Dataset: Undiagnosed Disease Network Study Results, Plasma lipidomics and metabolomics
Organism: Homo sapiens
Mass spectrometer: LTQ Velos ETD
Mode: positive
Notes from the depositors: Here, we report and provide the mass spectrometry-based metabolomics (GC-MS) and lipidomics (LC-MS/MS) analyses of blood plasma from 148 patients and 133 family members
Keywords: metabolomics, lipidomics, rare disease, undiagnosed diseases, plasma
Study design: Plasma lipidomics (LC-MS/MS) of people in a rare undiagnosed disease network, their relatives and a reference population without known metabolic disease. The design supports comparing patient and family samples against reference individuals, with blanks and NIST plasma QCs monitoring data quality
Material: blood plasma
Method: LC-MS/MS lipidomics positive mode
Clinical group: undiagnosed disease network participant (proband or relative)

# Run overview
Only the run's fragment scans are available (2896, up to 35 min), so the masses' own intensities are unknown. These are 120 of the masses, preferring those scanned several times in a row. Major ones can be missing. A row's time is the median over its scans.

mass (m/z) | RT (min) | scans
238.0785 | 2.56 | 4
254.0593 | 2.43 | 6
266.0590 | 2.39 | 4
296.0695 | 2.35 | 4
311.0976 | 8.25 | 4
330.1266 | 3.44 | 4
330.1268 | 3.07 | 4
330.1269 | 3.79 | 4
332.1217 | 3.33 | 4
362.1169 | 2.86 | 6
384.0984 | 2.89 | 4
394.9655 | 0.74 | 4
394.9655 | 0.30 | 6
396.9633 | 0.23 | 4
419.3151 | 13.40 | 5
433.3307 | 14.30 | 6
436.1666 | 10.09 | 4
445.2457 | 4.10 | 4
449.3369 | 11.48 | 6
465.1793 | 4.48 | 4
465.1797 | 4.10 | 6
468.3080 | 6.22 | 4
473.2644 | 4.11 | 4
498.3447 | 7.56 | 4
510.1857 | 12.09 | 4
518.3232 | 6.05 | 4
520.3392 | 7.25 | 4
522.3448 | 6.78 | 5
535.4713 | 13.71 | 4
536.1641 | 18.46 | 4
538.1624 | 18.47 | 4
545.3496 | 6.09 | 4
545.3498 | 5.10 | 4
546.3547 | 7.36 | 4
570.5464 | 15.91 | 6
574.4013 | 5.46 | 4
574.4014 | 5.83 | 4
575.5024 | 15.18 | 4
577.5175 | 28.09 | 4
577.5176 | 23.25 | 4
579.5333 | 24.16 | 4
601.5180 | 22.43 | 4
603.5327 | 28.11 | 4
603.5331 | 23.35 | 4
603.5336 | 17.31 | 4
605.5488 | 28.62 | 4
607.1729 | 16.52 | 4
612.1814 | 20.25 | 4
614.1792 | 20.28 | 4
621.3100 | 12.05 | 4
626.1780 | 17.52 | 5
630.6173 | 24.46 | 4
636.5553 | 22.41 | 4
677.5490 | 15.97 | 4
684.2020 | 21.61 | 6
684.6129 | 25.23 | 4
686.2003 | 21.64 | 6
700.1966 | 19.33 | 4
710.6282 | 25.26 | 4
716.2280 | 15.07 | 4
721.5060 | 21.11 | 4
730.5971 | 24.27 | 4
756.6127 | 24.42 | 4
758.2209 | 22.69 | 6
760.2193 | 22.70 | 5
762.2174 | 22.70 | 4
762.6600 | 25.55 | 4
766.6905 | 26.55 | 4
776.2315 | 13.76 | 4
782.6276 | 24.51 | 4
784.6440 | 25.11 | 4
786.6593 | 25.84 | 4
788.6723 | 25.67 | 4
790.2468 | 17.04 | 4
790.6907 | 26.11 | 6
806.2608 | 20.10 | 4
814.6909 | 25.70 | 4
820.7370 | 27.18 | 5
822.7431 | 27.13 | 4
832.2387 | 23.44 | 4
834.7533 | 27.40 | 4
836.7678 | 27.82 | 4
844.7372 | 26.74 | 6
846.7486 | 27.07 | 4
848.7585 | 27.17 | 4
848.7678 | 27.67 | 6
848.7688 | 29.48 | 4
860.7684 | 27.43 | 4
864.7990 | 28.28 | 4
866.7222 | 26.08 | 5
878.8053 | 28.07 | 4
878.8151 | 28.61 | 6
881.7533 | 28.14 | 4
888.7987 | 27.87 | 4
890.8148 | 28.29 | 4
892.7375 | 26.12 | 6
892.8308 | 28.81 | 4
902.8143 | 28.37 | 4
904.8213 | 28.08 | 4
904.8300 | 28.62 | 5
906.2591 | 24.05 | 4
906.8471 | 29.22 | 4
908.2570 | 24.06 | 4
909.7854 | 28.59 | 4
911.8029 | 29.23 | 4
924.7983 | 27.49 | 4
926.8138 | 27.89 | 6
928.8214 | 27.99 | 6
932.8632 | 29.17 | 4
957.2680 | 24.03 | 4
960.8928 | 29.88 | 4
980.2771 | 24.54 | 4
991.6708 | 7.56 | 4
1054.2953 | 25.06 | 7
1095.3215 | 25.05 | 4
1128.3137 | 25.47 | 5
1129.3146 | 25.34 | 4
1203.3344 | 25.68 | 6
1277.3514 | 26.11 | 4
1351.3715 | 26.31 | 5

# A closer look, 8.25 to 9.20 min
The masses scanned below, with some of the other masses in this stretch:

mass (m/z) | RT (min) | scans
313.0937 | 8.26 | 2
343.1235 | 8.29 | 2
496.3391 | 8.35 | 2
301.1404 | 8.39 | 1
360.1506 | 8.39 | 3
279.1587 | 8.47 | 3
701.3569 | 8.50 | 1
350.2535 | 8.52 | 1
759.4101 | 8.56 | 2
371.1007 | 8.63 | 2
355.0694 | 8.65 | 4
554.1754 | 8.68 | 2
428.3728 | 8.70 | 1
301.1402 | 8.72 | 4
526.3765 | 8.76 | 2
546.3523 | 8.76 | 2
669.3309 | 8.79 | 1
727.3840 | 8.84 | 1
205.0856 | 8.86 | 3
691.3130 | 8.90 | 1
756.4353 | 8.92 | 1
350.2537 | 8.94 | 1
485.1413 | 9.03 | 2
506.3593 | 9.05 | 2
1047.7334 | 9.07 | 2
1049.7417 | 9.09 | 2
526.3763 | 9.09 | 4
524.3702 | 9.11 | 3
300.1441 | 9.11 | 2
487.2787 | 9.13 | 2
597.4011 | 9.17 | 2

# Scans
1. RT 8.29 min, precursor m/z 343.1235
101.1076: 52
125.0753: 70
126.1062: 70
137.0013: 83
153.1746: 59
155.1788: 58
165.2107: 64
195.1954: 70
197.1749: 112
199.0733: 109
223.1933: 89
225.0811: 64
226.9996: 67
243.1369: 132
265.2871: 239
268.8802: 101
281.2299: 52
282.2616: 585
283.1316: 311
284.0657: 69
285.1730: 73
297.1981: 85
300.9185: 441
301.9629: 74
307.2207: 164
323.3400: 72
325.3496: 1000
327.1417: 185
Fragments with one fitting formula: 101.1076 C5H13N2+.

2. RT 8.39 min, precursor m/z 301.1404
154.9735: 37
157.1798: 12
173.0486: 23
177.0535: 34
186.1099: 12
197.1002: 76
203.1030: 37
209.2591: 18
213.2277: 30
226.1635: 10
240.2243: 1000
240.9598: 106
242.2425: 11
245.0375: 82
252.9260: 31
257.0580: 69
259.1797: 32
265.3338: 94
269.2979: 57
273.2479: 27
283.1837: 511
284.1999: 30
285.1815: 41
Composition C16H22NaO4+; not identified further. This ion alone may not settle the call. Much of the strong signal is not assigned to this ion.

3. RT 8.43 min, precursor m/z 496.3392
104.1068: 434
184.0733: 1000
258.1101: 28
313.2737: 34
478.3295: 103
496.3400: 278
Level 3: LPC 16:0 | C24H50NO7P | [M+H]+. Branching and the place of the chain on the backbone are not determined.
Assigned peaks:
m/z 496.3400 precursor
m/z 478.3295 C24H49NO6P+ loss of H2O
m/z 184.0733 C5H15NO4P+
m/z 104.1068 C5H14NO+

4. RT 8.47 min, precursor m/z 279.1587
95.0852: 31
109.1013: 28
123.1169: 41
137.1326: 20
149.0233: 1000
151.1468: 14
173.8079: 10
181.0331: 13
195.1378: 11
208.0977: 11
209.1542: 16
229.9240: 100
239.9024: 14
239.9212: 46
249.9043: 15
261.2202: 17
[M+H]+ of C16H22O4; a weak lead is Dibutyl phthalate, CCCCOC(=O)c1ccccc1C(=O)OCCCC or something close to it. Estimated probability 0.51. Class: Benzene and substituted derivatives.
Assigned peaks:
m/z 149.0233 C8H5O3+ loss of C8H18O
m/z 123.1169 C9H15+ loss of C7H8O4

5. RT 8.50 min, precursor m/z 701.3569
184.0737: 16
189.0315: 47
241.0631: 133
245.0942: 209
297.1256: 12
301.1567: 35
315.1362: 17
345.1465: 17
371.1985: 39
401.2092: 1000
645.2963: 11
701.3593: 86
Best ion formula, uncertain: C35H59O10P2+. Estimated probability 0.75.
Assigned peaks:
m/z 701.3593 precursor
m/z 401.2092 C20H34O6P+
m/z 245.0942 C11H18O4P+
m/z 241.0631 C11H14O4P+
m/z 189.0315 C7H10O4P+

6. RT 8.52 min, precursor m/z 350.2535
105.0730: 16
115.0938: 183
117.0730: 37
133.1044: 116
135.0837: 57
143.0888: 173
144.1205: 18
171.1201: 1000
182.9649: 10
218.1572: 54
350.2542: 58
Tentative formulas, best first: C18H40NOS2+ 0.13.

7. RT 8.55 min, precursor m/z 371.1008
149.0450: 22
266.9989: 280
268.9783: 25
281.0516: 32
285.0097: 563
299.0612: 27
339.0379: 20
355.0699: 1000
Reads as siloxane background ion. Estimated probability 0.95.

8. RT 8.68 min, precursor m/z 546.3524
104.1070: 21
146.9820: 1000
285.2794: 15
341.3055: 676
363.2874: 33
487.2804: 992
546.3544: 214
Likely the lipid LPC 18:0 (C26H54NO7P, [M+Na]+). Estimated probability 0.74.
Assigned peaks:
m/z 546.3544 precursor
m/z 487.2804 C23H45NaO7P+ loss of C3H9N
m/z 341.3055 C21H41O3+
m/z 146.9820 C2H5NaO4P+

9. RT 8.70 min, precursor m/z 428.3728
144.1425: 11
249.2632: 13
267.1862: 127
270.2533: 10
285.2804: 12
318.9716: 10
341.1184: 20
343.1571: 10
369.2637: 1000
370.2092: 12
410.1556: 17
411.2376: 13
Best ion formula, uncertain: C25H50NO4+. A better scan would help confirm this. Much of the strong signal is not assigned to this ion.

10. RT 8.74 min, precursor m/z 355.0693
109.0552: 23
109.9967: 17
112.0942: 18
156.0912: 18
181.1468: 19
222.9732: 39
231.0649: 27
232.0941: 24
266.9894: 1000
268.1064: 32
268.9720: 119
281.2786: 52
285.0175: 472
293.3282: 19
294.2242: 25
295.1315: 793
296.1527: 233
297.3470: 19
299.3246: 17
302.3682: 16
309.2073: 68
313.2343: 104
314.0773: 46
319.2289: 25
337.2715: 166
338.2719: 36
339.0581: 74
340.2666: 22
Reads as siloxane background ion. A better scan would help confirm this. Estimated probability 0.93.

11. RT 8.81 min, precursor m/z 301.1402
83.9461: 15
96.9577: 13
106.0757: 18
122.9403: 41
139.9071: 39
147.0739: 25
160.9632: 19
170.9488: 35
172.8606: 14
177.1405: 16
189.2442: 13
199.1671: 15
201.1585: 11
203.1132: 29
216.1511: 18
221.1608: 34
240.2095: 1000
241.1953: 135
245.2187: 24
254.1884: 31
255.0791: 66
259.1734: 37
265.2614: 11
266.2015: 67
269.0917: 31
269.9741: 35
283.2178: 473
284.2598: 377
Composition C16H22NaO4+; not identified further. A better scan would help confirm this. Much of the strong signal is not assigned to this ion.

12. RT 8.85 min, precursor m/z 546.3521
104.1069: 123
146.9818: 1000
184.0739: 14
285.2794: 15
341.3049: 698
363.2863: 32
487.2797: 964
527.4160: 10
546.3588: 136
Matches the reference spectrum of LPC 18:0: C26H54NO7P, ion [M+Na]+. Compound class: lysophosphatidylcholine.
Assigned peaks:
m/z 546.3588 precursor
m/z 487.2797 C23H45NaO7P+ loss of C3H9N
m/z 341.3049 C21H41O3+
m/z 146.9818 C2H5NaO4P+
m/z 104.1069 C5H14NO+

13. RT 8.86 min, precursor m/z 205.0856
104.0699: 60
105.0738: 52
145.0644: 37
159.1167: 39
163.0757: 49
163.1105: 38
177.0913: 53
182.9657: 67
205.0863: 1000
Best ion formula, uncertain: C12H13O3+. A better scan would help confirm this.

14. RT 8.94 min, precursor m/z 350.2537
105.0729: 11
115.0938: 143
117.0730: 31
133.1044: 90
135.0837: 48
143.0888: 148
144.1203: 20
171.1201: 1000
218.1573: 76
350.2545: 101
Tentative formulas, best first: C18H40NOS2+ 0.21.

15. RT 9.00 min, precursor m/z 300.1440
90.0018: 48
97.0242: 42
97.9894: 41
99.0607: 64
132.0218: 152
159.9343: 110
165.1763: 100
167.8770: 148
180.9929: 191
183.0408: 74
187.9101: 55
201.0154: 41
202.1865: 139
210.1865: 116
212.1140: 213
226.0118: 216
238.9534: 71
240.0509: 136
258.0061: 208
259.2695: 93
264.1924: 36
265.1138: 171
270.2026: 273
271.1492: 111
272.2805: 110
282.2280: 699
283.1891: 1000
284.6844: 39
Best ion formula, uncertain: C15H18N5O2+. A better scan would help confirm this. Much of the strong signal is not assigned to this ion.

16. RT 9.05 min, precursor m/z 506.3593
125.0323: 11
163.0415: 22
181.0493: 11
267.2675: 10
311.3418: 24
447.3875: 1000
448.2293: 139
Best ion formula, uncertain: C26H53NO6P+.

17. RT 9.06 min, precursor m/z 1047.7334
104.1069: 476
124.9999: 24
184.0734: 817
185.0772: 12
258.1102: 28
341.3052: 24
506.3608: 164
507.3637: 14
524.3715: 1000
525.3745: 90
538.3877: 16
Composition C52H109N2O14P2+; not identified further. Estimated probability 0.99. Class: Glycerophospholipids.
Assigned peaks:
m/z 184.0734 C5H15NO4P+
m/z 104.1069 C5H14NO+

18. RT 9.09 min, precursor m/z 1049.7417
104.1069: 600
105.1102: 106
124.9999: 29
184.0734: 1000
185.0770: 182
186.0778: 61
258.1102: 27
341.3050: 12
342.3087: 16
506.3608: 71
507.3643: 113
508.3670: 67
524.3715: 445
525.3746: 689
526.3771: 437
Best ion formula, uncertain: C52H109N2O14P2+. The selected precursor is its M+2 isotope peak.

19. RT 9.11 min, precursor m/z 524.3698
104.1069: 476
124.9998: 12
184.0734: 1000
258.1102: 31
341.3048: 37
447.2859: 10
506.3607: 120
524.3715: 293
lysophosphatidylcholine; LPC 18:0; C26H54NO7P; [M+H]+.
Assigned peaks:
m/z 524.3715 precursor
m/z 506.3607 C26H53NO6P+ loss of H2O
m/z 184.0734 C5H15NO4P+
m/z 104.1069 C5H14NO+

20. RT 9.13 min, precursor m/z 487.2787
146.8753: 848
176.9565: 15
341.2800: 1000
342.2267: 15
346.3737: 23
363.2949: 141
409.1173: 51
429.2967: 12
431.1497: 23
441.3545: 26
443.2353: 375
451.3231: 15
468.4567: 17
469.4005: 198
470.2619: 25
Best ion formula, uncertain: C23H45NaO7P+. A better scan would help confirm this.

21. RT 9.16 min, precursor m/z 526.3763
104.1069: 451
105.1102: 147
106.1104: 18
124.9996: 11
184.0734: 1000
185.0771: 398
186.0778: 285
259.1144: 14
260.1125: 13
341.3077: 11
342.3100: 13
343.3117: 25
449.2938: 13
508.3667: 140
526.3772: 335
Composition C26H55NO7P+; not identified further. Estimated probability 0.97. Class: Glycerophospholipids. The selected precursor is its M+2 isotope peak.

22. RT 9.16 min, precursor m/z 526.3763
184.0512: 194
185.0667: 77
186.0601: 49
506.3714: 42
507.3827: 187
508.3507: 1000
Best ion formula, uncertain: C26H55NO7P+. The selected precursor is its M+2 isotope peak. Estimated probability 0.50.

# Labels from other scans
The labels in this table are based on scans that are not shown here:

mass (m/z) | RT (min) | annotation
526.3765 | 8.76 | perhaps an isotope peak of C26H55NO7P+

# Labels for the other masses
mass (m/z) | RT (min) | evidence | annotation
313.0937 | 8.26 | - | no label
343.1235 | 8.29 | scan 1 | no label
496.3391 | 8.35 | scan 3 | LPC 16:0, C24H50NO7P [M+H]+
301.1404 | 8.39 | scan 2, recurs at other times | probably C16H22NaO4+ (the spectrum may be mixed) (perhaps background, or a peak's tail)
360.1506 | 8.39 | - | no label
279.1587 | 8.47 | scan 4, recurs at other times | tentatively Dibutyl phthalate or an isomer, C16H22O4 [M+H]+, usually a lab contaminant (perhaps background, or a peak's tail)
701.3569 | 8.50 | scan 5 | tentatively C35H59O10P2+
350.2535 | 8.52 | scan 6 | no label
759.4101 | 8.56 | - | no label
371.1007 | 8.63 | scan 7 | probably a siloxane background ion
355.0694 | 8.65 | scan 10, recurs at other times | probably a siloxane background ion (perhaps background, or a peak's tail)
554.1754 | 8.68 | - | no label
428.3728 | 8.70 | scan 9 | tentatively C25H50NO4+ (the spectrum may be mixed)
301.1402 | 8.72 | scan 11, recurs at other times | probably C16H22NaO4+ (the spectrum may be mixed) (perhaps background, or a peak's tail)
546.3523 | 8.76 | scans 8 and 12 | likely LPC 18:0, C26H54NO7P [M+Na]+
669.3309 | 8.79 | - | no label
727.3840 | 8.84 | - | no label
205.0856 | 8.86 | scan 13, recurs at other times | tentatively C12H13O3+ (perhaps background, or a peak's tail)
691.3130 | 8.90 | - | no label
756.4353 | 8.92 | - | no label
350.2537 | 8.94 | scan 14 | no label
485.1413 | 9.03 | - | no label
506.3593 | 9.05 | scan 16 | tentatively C26H53NO6P+
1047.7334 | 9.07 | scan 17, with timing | probably [2M+H]+ of the molecule that gives 524.3702 (LPC 18:0)
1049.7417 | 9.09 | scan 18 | perhaps an isotope peak of C52H109N2O14P2+
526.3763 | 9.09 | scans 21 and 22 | perhaps an isotope peak of C26H55NO7P+
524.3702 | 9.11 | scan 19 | LPC 18:0, C26H54NO7P [M+H]+
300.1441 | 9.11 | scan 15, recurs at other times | tentatively C15H18N5O2+ (the spectrum may be mixed) (perhaps background, or a peak's tail)
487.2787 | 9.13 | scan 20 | tentatively C23H45NaO7P+
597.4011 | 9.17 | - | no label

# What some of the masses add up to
- At 9.11 min, 2 masses probably come from one molecule, LPC 18:0 (C26H54NO7P): 524.3702 [M+H]+ and 1047.7334 [2M+H]+.